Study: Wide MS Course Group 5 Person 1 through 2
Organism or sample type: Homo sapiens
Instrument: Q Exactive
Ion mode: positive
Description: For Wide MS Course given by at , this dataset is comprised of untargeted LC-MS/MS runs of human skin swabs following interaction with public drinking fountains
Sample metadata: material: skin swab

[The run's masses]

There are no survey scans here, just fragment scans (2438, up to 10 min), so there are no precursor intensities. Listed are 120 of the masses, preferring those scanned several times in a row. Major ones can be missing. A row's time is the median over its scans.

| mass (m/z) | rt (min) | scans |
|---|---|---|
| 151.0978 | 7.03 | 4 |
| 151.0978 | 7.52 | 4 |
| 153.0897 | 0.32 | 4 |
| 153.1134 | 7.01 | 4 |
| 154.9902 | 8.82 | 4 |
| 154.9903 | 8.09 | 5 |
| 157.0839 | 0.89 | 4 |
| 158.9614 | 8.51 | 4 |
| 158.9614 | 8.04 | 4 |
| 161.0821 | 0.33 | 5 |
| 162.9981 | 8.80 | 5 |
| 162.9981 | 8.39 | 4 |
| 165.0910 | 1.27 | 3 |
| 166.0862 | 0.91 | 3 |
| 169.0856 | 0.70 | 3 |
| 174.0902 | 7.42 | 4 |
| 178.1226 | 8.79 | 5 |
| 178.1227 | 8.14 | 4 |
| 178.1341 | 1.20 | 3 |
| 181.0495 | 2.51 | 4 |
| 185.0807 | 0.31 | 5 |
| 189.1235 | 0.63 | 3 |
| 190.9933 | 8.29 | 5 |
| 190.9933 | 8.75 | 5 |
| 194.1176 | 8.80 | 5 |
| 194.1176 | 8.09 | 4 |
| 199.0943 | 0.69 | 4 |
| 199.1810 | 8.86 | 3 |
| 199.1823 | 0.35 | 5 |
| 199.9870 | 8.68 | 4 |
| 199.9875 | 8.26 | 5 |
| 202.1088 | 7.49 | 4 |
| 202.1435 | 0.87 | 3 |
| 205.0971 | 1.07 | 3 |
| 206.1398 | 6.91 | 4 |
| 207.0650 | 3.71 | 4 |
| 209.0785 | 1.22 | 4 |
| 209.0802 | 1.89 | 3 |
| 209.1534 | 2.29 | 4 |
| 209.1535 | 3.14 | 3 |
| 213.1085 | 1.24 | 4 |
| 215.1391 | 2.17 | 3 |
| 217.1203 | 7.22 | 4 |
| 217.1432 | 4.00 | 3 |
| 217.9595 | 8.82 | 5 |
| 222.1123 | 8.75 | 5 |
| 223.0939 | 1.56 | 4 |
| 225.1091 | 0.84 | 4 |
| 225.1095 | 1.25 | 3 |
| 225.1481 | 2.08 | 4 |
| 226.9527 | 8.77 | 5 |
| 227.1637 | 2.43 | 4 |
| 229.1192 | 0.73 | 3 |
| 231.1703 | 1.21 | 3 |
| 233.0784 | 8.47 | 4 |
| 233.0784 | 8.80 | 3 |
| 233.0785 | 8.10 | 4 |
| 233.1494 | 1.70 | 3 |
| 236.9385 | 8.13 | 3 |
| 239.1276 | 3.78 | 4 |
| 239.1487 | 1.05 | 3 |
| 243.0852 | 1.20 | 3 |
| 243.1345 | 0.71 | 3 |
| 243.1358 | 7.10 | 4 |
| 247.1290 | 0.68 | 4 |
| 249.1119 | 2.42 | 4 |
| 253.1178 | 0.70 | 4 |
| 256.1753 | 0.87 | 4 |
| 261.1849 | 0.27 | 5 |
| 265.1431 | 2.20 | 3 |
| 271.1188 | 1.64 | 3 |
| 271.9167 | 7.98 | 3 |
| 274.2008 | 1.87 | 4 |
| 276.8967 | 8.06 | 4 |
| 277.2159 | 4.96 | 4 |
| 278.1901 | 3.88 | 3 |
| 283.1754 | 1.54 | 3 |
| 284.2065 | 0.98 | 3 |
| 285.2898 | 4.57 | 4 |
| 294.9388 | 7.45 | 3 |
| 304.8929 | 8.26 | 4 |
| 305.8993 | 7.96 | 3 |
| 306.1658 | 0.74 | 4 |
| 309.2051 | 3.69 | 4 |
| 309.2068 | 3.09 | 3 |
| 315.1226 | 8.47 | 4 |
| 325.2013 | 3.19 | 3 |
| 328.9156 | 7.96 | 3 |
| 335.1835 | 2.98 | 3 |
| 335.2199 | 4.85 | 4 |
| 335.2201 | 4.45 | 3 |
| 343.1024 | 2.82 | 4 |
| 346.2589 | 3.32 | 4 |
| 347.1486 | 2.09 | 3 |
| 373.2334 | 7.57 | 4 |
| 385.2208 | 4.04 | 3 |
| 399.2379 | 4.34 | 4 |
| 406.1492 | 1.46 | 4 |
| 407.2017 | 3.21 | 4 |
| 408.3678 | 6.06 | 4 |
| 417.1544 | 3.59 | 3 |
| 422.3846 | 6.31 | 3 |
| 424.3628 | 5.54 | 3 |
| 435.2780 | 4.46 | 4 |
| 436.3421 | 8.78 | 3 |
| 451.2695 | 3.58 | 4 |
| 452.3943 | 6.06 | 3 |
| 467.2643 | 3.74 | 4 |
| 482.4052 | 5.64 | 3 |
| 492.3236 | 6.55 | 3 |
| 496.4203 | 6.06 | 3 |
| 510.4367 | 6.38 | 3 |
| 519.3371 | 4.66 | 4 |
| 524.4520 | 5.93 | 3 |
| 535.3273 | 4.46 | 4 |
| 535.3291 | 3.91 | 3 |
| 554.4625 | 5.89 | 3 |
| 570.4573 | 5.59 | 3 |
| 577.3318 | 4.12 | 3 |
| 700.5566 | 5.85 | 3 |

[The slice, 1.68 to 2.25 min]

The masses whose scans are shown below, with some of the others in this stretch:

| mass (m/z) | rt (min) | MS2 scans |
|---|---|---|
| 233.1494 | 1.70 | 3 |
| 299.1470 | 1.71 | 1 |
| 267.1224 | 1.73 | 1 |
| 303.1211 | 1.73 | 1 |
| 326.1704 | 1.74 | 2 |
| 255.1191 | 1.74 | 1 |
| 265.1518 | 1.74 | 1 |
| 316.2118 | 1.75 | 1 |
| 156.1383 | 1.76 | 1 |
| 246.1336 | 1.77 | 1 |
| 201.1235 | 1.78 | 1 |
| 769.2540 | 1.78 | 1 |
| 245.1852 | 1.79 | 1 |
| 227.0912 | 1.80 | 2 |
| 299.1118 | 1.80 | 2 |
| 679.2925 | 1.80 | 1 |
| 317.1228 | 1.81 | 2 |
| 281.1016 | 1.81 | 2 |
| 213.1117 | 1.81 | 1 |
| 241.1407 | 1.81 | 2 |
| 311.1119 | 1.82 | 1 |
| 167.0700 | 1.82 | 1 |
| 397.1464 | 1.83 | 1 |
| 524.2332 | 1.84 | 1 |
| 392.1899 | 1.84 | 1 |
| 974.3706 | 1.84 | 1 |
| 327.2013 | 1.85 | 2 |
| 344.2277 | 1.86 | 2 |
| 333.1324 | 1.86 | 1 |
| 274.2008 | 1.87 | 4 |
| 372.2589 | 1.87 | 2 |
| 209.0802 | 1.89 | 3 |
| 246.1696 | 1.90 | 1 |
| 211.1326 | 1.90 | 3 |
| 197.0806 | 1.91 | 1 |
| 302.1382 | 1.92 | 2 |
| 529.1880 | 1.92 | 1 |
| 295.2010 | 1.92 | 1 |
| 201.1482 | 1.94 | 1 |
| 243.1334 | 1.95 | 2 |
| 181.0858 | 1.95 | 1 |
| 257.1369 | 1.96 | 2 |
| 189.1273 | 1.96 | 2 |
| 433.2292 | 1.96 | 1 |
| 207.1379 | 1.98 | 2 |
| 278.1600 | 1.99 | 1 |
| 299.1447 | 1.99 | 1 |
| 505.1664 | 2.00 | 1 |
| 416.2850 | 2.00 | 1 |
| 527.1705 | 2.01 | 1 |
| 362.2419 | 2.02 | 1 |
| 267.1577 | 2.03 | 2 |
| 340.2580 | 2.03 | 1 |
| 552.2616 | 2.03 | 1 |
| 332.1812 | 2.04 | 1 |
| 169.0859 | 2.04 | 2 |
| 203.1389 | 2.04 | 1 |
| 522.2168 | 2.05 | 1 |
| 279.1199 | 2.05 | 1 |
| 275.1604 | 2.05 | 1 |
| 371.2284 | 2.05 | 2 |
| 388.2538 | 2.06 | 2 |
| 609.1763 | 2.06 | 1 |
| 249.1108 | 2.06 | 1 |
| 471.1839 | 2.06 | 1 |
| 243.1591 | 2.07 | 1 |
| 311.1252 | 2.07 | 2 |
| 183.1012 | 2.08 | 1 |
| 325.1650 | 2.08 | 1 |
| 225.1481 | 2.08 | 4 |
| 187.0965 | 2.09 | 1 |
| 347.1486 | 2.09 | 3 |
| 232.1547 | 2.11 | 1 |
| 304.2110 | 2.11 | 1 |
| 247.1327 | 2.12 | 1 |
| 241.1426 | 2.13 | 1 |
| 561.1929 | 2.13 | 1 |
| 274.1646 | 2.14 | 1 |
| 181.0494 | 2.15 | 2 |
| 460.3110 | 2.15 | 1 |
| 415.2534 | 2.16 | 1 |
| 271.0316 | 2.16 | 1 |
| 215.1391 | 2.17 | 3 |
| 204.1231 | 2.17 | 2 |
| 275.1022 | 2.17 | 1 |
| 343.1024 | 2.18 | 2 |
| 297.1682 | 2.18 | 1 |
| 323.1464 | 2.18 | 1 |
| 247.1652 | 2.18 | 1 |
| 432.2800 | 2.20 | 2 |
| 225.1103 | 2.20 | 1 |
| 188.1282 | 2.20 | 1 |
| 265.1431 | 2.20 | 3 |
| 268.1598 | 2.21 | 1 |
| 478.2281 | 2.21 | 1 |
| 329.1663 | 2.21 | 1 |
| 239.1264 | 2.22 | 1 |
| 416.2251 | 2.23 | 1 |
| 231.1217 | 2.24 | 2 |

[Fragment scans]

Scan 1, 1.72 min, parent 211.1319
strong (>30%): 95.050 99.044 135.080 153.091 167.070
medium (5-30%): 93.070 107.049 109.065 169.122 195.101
Neutral losses: C2H2O to 169.122. Candidate ion formulas, none certain: C12H19O3+ 0.83. If C12H19O3+: fragments: 195.101 C11H15O3+, 169.122 C10H17O2+, 167.070 C9H11O3+, 153.091 C9H13O2+, 135.080 C9H11O+, 109.065 C7H9O+, 107.049 C7H7O+, 99.044 C5H7O2+, 95.050 C6H7O+, 93.070 C7H9+. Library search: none. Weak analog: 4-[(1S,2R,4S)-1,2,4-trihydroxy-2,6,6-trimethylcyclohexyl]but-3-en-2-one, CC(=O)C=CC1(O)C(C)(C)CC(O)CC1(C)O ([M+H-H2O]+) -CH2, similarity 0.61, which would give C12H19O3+.

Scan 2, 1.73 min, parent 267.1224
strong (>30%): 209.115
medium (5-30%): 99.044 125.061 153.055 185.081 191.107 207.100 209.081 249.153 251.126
Low-mass fragments fit 153.055 C8H9O3+, 99.044 C5H7O2+. No formula scored well. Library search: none.

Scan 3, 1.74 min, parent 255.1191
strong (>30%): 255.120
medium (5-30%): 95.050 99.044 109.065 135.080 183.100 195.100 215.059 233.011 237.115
Low-mass fragments fit 99.044 C5H7O2+. No formula scored well. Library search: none.

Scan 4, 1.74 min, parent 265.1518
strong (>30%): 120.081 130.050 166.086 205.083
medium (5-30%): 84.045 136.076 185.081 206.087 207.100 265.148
Low-mass fragments fit 130.050 C5H8NO3+, 84.045 C4H6NO+. Often a marker: 84.045 (glutamate or glutamine fragment); isomers are possible. No formula scored well. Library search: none.

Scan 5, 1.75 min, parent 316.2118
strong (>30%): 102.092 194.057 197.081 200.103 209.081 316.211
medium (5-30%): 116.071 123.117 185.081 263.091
Tentative composition C16H30NO5+. A better scan would help confirm this.

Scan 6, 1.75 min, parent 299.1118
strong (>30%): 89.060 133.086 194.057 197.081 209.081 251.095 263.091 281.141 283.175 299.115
Neutral losses: 2 H2O to 263.091. Low-mass fragments fit 89.060 C4H9O2+. Often a marker: 89.060 (polyethylene glycol unit); isomers are possible. No formula scored well. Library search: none.

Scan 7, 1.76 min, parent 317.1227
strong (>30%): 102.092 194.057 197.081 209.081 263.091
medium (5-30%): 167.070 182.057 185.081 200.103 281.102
C14H21O8+; most likely C14H20O8 as [M+H]+. No structure assigned. Confidence 0.96.
Peak formulas, by exact mass: 281.102 C14H17O6+ loss of 2 H2O; 263.091 C14H15O5+ loss of 3 H2O; 209.081 C11H13O4+; 197.081 C10H13O4+; 194.057 C10H10O4+•; 185.081 C9H13O4+; 182.057 C9H10O4+•; 167.070 C9H11O3+

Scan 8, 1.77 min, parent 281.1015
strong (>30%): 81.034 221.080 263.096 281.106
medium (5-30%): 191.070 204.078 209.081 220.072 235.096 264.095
Appears at about the same time as scan 7, and the two masses fit one molecule, C14H20O8, as [M+H]+ there and [M+H-2H2O]+ here. So this ion is probably C14H17O6+.
Peak formulas, by exact mass: 235.096 C13H15O4+ loss of CH2O2; 221.080 C12H13O4+ loss of C2H4O2; 220.072 C12H12O4+•; 209.081 C11H13O4+ loss of C3H4O2; 204.078 C12H12O3+•; 191.070 C11H11O3+ loss of C3H6O3; 81.034 C5H5O+

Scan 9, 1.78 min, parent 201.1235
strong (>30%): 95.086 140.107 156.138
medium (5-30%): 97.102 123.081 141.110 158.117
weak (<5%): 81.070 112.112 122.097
Tentative composition C9H17N2O3+. The call may need more than this one scan. Confidence 0.83.
Peak formulas, by exact mass: 158.117 C8H16NO2+ loss of HNCO; 140.107 C8H14NO+ loss of CH3NO2; 122.097 C8H12N+ loss of CH5NO3; 112.112 C7H14N+ loss of C2H3NO3; 97.102 C7H13+; 95.086 C7H11+; 81.070 C6H9+

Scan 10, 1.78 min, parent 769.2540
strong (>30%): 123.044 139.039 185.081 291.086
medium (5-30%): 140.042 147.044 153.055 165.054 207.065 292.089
Tentative composition C35H45O19+. Confidence 0.67.
Peak formulas, by exact mass: 291.086 C15H15O6+; 207.065 C11H11O4+; 185.081 C9H13O4+; 165.054 C9H9O3+; 153.055 C8H9O3+; 147.044 C9H7O2+; 139.039 C7H7O3+; 123.044 C7H7O2+

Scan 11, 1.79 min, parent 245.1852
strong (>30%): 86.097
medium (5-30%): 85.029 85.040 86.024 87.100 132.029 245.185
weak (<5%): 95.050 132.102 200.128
[M+H]+ of C12H24N2O3; a weak lead is Leucylleucine, CC(C)CC(N)C(=O)NC(CC(C)C)C(=O)O or something close to it. Confidence 0.53.
Peak formulas, by exact mass: 245.185 precursor; 132.102 C6H14NO2+; 86.097 C5H12N+; 86.024 C3H4NO2+; 85.040 C3H5N2O+; 85.029 C4H5O2+

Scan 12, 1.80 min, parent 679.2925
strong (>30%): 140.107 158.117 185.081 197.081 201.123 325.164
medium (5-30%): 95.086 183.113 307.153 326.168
Candidate ion formulas, none certain: C29H47N2O16+ 0.51. If C29H47N2O16+: peaks explained: 325.164 C17H25O6+, 307.153 C17H23O5+, 201.123 C9H17N2O3+, 197.081 C10H13O4+, 185.081 C9H13O4+, 183.113 C9H15N2O2+, 158.117 C8H16NO2+, 140.107 C8H14NO+, 95.086 C7H11+. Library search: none.

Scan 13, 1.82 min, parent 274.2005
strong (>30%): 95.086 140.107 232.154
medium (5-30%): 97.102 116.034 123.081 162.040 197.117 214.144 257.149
Tentative composition C14H28NO4+. A better scan would help confirm this. Confidence 0.69.
Peak formulas, by exact mass: 232.154 C11H22NO4+ loss of C3H6; 214.144 C11H20NO3+ loss of C3H8O; 197.117 C11H17O3+; 97.102 C7H13+; 95.086 C7H11+

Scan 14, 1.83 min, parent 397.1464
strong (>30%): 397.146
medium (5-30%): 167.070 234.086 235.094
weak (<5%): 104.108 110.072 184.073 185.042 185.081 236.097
Neutral losses: C6H10O5 to 235.094. No formula scored well. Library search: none.

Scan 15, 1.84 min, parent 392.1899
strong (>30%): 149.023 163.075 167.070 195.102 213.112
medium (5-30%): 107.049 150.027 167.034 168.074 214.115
[M+NH4]+ of C17H26O9; a weak lead is Dihydrosyringin, COc1cc(CCCO)cc(OC)c1OC1OC(CO)C(O)C(O)C1O or something close to it. Confidence 0.62.
Peak formulas, by exact mass: 213.112 C11H17O4+; 195.102 C11H15O3+; 167.070 C9H11O3+; 167.034 C8H7O4+; 163.075 C10H11O2+; 149.023 C8H5O3+; 107.049 C7H7O+

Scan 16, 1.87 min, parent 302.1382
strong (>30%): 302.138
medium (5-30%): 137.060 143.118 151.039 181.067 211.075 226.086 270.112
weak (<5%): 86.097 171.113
[M+H]+ of C17H19NO4; a weak lead is Crinamine, COC1C=CC23c4cc5c(cc4CN(CC2O)C3C1)OCO5 or something close to it. Confidence 0.68.
Chance of each structure for C17H19NO4 [M+H]+: Crinamine, COC1C=CC23c4cc5c(cc4CN(CC2O)C3C1)OCO5: 25%; something else: 75%
Peak formulas, by exact mass: 302.138 precursor; 270.112 C16H16NO3+ loss of CH4O; 226.086 C14H12NO2+ loss of C3H8O2; 211.075 C14H11O2+ loss of C3H9NO2; 151.039 C8H7O3+; 137.060 C8H9O2+; 86.097 C5H12N+

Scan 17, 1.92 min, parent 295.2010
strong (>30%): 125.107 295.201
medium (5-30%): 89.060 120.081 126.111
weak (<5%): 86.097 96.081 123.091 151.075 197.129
Tentative composition C16H27N2O3+. Confidence 0.65.
Peak formulas, by exact mass: 295.201 precursor; 125.107 C7H13N2+; 120.081 C8H10N+; 96.081 C6H10N+

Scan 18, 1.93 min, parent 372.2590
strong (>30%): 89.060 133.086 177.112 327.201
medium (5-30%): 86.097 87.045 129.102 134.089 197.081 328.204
Tentative composition C16H38NO8+. Confidence 0.87. Class: Organooxygen compounds.
Peak formulas, by exact mass: 327.201 C14H31O8+ loss of C2H7N; 197.081 C10H13O4+; 177.112 C8H17O4+; 133.086 C6H13O3+; 89.060 C4H9O2+; 87.045 C4H7O2+

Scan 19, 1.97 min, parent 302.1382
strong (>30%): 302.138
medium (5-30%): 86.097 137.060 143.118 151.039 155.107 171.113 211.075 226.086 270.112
[M+H]+ of C17H19NO4; a weak lead is Crinamine, COC1C=CC23c4cc5c(cc4CN(CC2O)C3C1)OCO5 or something close to it. Confidence 0.67.
Chance of each structure for C17H19NO4 [M+H]+: Crinamine, COC1C=CC23c4cc5c(cc4CN(CC2O)C3C1)OCO5: 25%; something else: 75%
Peak formulas, by exact mass: 302.138 precursor; 270.112 C16H16NO3+ loss of CH4O; 226.086 C14H12NO2+ loss of C3H8O2; 211.075 C14H11O2+ loss of C3H9NO2; 155.107 C9H15O2+; 151.039 C8H7O3+; 137.060 C8H9O2+; 86.097 C5H12N+

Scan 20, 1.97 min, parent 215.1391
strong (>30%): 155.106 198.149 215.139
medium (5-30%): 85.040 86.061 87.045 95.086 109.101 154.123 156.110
[M+H]+ of C10H18N2O3; a weak lead is Dethiobiotin, CC1NC(=O)NC1CCCCCC(=O)O or something close to it. Confidence 0.54.
Chance of each structure for C10H18N2O3 [M+H]+: Dethiobiotin, CC1NC(=O)NC1CCCCCC(=O)O: 31%; something else: 69%
Peak formulas, by exact mass: 215.139 precursor; 155.106 C9H15O2+ loss of CH4N2O; 154.123 C9H16NO+ loss of CH3NO2; 109.101 C8H13+; 95.086 C7H11+; 87.045 C4H7O2+; 86.061 C4H8NO+; 85.040 C3H5N2O+

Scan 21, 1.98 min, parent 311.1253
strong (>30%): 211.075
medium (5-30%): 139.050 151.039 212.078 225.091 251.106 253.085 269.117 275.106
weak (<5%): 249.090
Tentative composition C14H19N2O6+. The call may need more than this one scan. Much of the strong signal is not assigned to this ion.

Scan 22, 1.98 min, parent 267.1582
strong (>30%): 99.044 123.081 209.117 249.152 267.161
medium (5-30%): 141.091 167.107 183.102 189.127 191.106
Low-mass fragments fit 99.044 C5H7O2+. No formula scored well. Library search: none.

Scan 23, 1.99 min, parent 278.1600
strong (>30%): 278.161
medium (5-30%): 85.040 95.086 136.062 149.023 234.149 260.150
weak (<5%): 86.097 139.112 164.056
Neutral losses: H2O to 260.150. Low-mass fragments fit 139.112 C9H15O+, 95.086 C7H11+, 86.097 C5H12N+, 85.040 C3H5N2O+. No formula scored well. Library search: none.

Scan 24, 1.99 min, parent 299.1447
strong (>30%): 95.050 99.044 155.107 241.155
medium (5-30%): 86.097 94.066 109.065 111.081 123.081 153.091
Low-mass fragments fit 111.081 C7H11O+, 109.065 C7H9O+, 99.044 C5H7O2+, 95.050 C6H7O+, 94.066 C6H8N+, 86.097 C5H12N+. Often a marker: 86.097 (leucine or isoleucine immonium); isomers are possible. No formula scored well. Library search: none.

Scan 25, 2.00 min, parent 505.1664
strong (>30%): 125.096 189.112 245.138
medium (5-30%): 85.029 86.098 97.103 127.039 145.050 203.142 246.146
Low-mass fragments fit 127.039 C6H7O3+, 125.096 C8H13O+, 85.029 C4H5O2+. No formula scored well. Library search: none.

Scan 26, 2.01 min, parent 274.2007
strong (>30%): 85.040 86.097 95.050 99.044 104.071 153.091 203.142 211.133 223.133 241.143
Tentative composition C14H28NO4+. Confidence 0.76.
Peak formulas, by exact mass: 211.133 C12H19O3+; 203.142 C14H19O+; 99.044 C5H7O2+; 95.050 C6H7O+

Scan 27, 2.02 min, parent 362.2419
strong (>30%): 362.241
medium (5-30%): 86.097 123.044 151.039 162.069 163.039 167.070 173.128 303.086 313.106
The ion is C18H33N3NaO3+. This ion alone may not settle the call.

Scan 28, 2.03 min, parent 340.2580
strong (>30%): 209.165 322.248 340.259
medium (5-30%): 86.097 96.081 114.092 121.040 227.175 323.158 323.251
C18H34N3O3+; most likely C18H33N3O3 as [M+H]+. No structure assigned. Confidence 0.85.
Chance of each structure: O=C1CCCCCNC(=O)CCCCCNC(=O)CCCCCN1 as [M+H]+: 52%; 6-[6-(6-aminohexanoylamino)hexanoylamino]hexanoic acid, NCCCCCC(=O)NCCCCCC(=O)NCCCCCC(=O)O as [M+H-H2O]+: 4%; something else: 44%
Peak formulas, by exact mass: 340.259 precursor; 322.248 C18H32N3O2+ loss of H2O; 227.175 C12H23N2O2+; 209.165 C12H21N2O+; 121.040 C6H5N2O+; 114.092 C6H12NO+; 96.081 C6H10N+; 86.097 C5H12N+

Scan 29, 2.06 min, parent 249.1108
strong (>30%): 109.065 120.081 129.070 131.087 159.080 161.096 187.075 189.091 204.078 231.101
Neutral losses: H2O to 231.101, C2H4O2 to 189.091. Low-mass fragments fit 129.070 C10H9+, 120.081 C8H10N+, 109.065 C7H9O+. Often a marker: 120.081 (phenylalanine immonium); isomers are possible. No formula scored well. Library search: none.

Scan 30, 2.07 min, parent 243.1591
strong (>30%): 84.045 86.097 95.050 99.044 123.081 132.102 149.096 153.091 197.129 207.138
Neutral losses: 2 H2O to 207.138. Low-mass fragments fit 99.044 C5H7O2+, 95.050 C6H7O+, 86.097 C5H12N+. Often a marker: 86.097 (leucine or isoleucine immonium); isomers are possible. No formula scored well. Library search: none.

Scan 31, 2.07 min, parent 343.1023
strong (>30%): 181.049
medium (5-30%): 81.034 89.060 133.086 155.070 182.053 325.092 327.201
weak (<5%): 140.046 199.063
[M+H-H2O]+ of C15H20O10; a weak lead is COc1cc(C(=O)OCC2OC(O)C(O)C(O)C2O)cc(OC)c1O or something close to it. Confidence 0.51.
Chance of each structure for C15H20O10 [M+H-H2O]+: COc1cc(C(=O)OCC2OC(O)C(O)C(O)C2O)cc(OC)c1O: 38%; Benzoic acid + 1O, 2MeO, O-Hex, COc1cc(C(=O)OC2OC(CO)C(O)C(O)C2O)cc(OC)c1O: 9%; something else: 53%
Peak formulas, by exact mass: 325.092 C15H17O8+ loss of H2O; 181.049 C9H9O4+; 155.070 C8H11O3+; 133.086 C6H13O3+; 89.060 C4H9O2+; 81.034 C5H5O+

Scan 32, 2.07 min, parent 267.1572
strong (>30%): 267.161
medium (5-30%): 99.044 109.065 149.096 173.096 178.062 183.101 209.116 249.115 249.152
Tentative composition C15H23O4+. A better scan would help confirm this. Confidence 0.87.
Peak formulas, by exact mass: 267.161 precursor; 183.101 C10H15O3+ loss of C5H8O; 178.062 C10H10O3+•; 173.096 C12H13O+; 149.096 C10H13O+; 109.065 C7H9O+; 99.044 C5H7O2+

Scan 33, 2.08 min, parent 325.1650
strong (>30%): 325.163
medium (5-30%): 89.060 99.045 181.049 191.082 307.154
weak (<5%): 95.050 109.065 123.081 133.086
Low-mass fragments fit 109.065 C7H9O+, 99.045 C5H7O2+, 95.050 C6H7O+, 89.060 C4H9O2+. Often a marker: 89.060 (polyethylene glycol unit); isomers are possible. No formula scored well. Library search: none.

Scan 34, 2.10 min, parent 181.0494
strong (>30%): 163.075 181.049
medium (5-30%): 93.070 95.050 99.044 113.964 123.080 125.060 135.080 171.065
The ion is C9H9O4+.

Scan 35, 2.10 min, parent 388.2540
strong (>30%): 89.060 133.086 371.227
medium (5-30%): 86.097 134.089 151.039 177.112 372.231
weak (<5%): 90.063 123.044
[M+NH4]+ of C16H34O9, probably Octaethylene glycol, OCCOCCOCCOCCOCCOCCOCCOCCO. Confidence 0.87.
Chance of each structure for C16H34O9 [M+NH4]+: Octaethylene glycol, OCCOCCOCCOCCOCCOCCOCCOCCO: 87%; something else: 13%
Peak formulas, by exact mass: 371.227 C16H35O9+ loss of NH3; 177.112 C8H17O4+ (piece *CCOCCOCCOCCO); 151.039 C8H7O3+; 133.086 C6H13O3+ (piece *CCOCCOCCO); 123.044 C7H7O2+; 89.060 C4H9O2+ (piece *CCOCCO)

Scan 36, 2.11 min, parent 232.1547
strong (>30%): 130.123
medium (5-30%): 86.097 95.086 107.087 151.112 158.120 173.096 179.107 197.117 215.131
Tentative composition C11H22NO4+. Confidence 0.78.
Peak formulas, by exact mass: 197.117 C11H17O3+ loss of H2O + NH3; 179.107 C11H15O2+ loss of 2 H2O + NH3; 151.112 C10H15O+; 95.086 C7H11+

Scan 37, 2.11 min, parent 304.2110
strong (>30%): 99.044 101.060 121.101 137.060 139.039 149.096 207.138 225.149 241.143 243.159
Candidate ion formulas, none certain: C15H30NO5+ 0.87. If C15H30NO5+: peaks explained: 243.159 C13H23O4+, 241.143 C13H21O4+, 225.149 C13H21O3+, 207.138 C13H19O2+, 149.096 C10H13O+, 139.039 C7H7O3+, 137.060 C8H9O2+, 121.101 C9H13+, 101.060 C5H9O2+, 99.044 C5H7O2+. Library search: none.

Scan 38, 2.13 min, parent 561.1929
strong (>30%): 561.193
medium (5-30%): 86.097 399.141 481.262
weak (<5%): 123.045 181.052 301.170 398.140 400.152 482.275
Neutral losses: C6H10O5 to 399.141. Low-mass fragments fit 86.097 C5H12N+. Often a marker: 86.097 (leucine or isoleucine immonium); isomers are possible. No formula scored well. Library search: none.

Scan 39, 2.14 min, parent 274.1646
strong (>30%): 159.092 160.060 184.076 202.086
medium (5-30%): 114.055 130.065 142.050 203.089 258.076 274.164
Low-mass fragments fit 159.092 C10H11N2+, 142.050 C6H8NO3+, 114.055 C5H8NO2+. Often a marker: 159.092 (tryptophan immonium); isomers are possible. No formula scored well. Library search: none.

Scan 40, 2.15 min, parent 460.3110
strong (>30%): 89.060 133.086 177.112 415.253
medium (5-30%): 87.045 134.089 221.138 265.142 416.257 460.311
[M+NH4]+ of C20H42O10; best candidate, uncertain: PEG-10EO, CCOCCOCCOCCOCCOCCOCCOCCOCCOCCO. Confidence 0.55.
Chance of each structure for C20H42O10 [M+NH4]+: PEG-10EO, CCOCCOCCOCCOCCOCCOCCOCCOCCOCCO: 55%; something else: 45%
Peak formulas, by exact mass: 460.311 precursor; 415.253 C18H39O10+ loss of C2H7N; 221.138 C10H21O5+; 177.112 C8H17O4+; 133.086 C6H13O3+; 89.060 C4H9O2+; 87.045 C4H7O2+

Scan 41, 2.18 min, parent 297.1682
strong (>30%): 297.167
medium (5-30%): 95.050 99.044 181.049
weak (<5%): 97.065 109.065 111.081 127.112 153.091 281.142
Tentative composition C14H26NaO5+. Confidence 0.68.
Peak formulas, by exact mass: 297.167 precursor; 153.091 C9H13O2+; 127.112 C8H15O+; 111.081 C7H11O+; 109.065 C7H9O+; 99.044 C5H7O2+; 97.065 C6H9O+; 95.050 C6H7O+

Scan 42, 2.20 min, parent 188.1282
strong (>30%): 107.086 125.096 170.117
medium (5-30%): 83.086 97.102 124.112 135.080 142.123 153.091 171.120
[M+H]+ of C9H17NO3; best candidate, uncertain: 9-amino-9-oxononanoic acid, NC(=O)CCCCCCCC(=O)O. Confidence 0.52.
Chance of each structure for C9H17NO3 [M+H]+: 9-amino-9-oxononanoic acid, NC(=O)CCCCCCCC(=O)O: 52%; 8-amino-7-oxononanoic acid, CC(N)C(=O)CCCCCC(=O)O: 7%; 8-amino-2-methyl-8-oxooctanoic acid, CC(CCCCCC(N)=O)C(=O)O: 5%; something else: 36%
Peak formulas, by exact mass: 170.117 C9H16NO2+ loss of H2O; 153.091 C9H13O2+ loss of H2O + NH3; 142.123 C8H16NO+ loss of CH2O2; 135.080 C9H11O+ loss of 2 H2O + NH3; 125.096 C8H13O+ loss of CH5NO2; 124.112 C8H14N+ loss of CH2O2 + H2O; 107.086 C8H11+; 97.102 C7H13+ loss of C2H5NO3; 83.086 C6H11+

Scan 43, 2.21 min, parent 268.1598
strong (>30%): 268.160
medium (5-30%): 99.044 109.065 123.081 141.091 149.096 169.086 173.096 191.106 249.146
No formula scored well. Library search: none.

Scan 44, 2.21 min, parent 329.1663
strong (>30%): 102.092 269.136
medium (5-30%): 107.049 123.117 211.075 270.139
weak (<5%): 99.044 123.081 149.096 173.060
Low-mass fragments fit 123.117 C9H15+, 107.049 C7H7O+, 102.092 C5H12NO+. No formula scored well. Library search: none.

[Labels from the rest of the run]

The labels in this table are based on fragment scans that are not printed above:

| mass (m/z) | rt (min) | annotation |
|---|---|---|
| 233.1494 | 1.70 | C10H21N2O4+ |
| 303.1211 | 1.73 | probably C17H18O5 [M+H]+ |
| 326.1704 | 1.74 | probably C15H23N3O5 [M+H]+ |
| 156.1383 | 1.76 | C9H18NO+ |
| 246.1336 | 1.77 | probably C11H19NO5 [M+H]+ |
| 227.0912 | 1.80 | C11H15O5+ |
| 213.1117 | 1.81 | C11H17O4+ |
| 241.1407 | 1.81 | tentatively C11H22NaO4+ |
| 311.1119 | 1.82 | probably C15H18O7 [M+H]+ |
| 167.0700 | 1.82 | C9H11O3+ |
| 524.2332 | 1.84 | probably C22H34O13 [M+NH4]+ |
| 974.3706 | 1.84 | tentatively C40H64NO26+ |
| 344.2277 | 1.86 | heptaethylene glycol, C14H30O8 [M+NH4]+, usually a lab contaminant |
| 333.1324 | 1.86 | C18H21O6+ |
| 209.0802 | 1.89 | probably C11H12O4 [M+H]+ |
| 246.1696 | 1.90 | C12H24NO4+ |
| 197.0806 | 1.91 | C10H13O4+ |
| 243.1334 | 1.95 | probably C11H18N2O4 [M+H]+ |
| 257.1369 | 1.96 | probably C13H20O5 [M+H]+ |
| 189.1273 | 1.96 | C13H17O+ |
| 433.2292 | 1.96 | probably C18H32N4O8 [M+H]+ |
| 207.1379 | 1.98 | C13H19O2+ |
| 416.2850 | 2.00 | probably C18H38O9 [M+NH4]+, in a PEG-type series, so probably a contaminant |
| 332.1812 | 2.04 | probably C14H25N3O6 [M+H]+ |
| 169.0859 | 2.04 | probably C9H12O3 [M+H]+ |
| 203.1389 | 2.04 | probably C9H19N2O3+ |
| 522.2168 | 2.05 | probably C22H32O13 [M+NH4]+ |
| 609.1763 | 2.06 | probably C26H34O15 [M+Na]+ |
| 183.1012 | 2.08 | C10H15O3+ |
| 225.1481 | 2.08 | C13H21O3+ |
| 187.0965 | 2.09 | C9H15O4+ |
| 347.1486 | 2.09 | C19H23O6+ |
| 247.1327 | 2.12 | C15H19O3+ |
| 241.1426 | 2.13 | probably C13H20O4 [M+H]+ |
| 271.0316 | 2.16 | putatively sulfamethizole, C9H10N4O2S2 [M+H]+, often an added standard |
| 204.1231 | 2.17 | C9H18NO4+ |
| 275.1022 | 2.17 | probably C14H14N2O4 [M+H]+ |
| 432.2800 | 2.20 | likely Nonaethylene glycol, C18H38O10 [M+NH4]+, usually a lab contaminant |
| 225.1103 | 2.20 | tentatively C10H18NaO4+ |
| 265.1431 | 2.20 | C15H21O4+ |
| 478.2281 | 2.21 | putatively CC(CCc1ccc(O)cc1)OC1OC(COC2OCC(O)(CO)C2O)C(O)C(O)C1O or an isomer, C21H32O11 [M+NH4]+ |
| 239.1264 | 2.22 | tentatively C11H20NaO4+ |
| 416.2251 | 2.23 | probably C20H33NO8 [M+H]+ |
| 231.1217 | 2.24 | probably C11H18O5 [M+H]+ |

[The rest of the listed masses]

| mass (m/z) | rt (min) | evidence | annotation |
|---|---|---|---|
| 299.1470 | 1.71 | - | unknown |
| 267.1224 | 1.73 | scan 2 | unknown |
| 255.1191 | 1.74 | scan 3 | unknown |
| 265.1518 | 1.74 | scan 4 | unknown |
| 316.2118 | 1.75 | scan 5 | tentatively C16H30NO5+ |
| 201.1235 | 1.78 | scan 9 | tentatively C9H17N2O3+ |
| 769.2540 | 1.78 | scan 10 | tentatively C35H45O19+ |
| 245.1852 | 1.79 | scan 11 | tentatively Leucylleucine or an isomer, C12H24N2O3 [M+H]+ |
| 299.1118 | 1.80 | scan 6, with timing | probably [M+H-H2O]+ of the molecule that gives 317.1228 (C14H20O8) |
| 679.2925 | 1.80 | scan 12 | unknown |
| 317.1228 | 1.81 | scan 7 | probably C14H20O8 [M+H]+ |
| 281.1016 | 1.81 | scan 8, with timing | probably [M+H-2H2O]+ of the molecule that gives 317.1228 (C14H20O8) |
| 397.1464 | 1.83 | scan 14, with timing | probably [M+Na]+ of the molecule that gives 392.1899 (tentatively Dihydrosyringin or an isomer) |
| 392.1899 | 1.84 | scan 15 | tentatively Dihydrosyringin or an isomer, C17H26O9 [M+NH4]+ |
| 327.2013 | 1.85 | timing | probably [M+H]+ of the molecule that gives 344.2277 (heptaethylene glycol), usually a lab contaminant |
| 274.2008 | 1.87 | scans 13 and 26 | tentatively C14H28NO4+ |
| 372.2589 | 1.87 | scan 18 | tentatively C16H38NO8+, in a PEG-type series, so probably a contaminant |
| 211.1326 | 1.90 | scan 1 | unknown |
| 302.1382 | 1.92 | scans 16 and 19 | tentatively Crinamine or an isomer, C17H19NO4 [M+H]+ |
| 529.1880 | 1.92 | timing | probably [M+Na]+ of the molecule that gives 524.2332 (C22H34O13) |
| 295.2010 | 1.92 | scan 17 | tentatively C16H27N2O3+ |
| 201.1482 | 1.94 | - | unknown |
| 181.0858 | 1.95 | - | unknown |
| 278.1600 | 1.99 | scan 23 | unknown |
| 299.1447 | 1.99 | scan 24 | unknown |
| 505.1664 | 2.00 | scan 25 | unknown |
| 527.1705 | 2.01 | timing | probably [M+Na]+ of the molecule that gives 522.2168 (C22H32O13) |
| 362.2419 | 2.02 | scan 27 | probably C18H33N3NaO3+ |
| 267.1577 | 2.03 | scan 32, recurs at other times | tentatively C15H23O4+ (perhaps background, or a peak's tail) |
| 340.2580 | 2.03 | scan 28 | probably C18H33N3O3 [M+H]+ |
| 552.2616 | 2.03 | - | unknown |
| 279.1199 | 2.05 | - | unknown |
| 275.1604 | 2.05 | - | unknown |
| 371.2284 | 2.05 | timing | probably [M+H]+ of the molecule that gives 388.2538 (likely Octaethylene glycol), usually a lab contaminant |
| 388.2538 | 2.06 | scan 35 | likely Octaethylene glycol, C16H34O9 [M+NH4]+, usually a lab contaminant |
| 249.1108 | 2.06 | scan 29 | unknown |
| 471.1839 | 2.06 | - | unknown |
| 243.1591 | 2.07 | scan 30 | unknown |
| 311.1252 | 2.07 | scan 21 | tentatively C14H19N2O6+ (the spectrum may be mixed) |
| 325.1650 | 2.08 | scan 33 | unknown |
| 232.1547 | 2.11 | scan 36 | tentatively C11H22NO4+ |
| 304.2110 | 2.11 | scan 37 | unknown |
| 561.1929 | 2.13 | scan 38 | unknown |
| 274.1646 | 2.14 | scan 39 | unknown |
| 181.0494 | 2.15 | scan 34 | probably C9H9O4+ |
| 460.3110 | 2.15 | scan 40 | tentatively PEG-10EO, C20H42O10 [M+NH4]+, usually a lab contaminant |
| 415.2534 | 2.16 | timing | probably [M+H]+ of the molecule that gives 432.2800 (likely Nonaethylene glycol), usually a lab contaminant |
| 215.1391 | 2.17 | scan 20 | tentatively Dethiobiotin or an isomer, C10H18N2O3 [M+H]+ |
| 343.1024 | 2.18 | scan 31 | tentatively COc1cc(C(=O)OCC2OC(O)C(O)C(O)C2O)cc(OC)c1O or an isomer, C15H20O10 [M+H-H2O]+ |
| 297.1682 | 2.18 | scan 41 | tentatively C14H26NaO5+ |
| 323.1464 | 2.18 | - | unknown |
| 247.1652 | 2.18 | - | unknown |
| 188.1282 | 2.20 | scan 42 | tentatively 9-amino-9-oxononanoic acid, C9H17NO3 [M+H]+ |
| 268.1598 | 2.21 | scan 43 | unknown |
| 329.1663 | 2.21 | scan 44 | unknown |

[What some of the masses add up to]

- At 1.81 min, 3 masses probably come from one molecule, C14H20O8: 317.1228 [M+H]+, 299.1118 [M+H-H2O]+ and 281.1016 [M+H-2H2O]+.
- At 1.84 min, 2 masses probably come from one molecule, C22H34O13: 524.2332 [M+NH4]+ and 529.1880 [M+Na]+.
- At 1.84 min, 2 masses probably come from one molecule, tentatively Dihydrosyringin or an isomer (C17H26O9): 392.1899 [M+NH4]+ and 397.1464 [M+Na]+.
- At 1.86 min, 2 masses probably come from one molecule, heptaethylene glycol (C14H30O8), usually a lab contaminant: 344.2277 [M+NH4]+ and 327.2013 [M+H]+.
- At 2.05 min, 2 masses probably come from one molecule, C22H32O13: 522.2168 [M+NH4]+ and 527.1705 [M+Na]+.
- At 2.06 min, 2 masses probably come from one molecule, likely Octaethylene glycol (C16H34O9), usually a lab contaminant: 388.2538 [M+NH4]+ and 371.2284 [M+H]+.
- At 2.20 min, 2 masses probably come from one molecule, likely Nonaethylene glycol (C18H38O10), usually a lab contaminant: 432.2800 [M+NH4]+ and 415.2534 [M+H]+.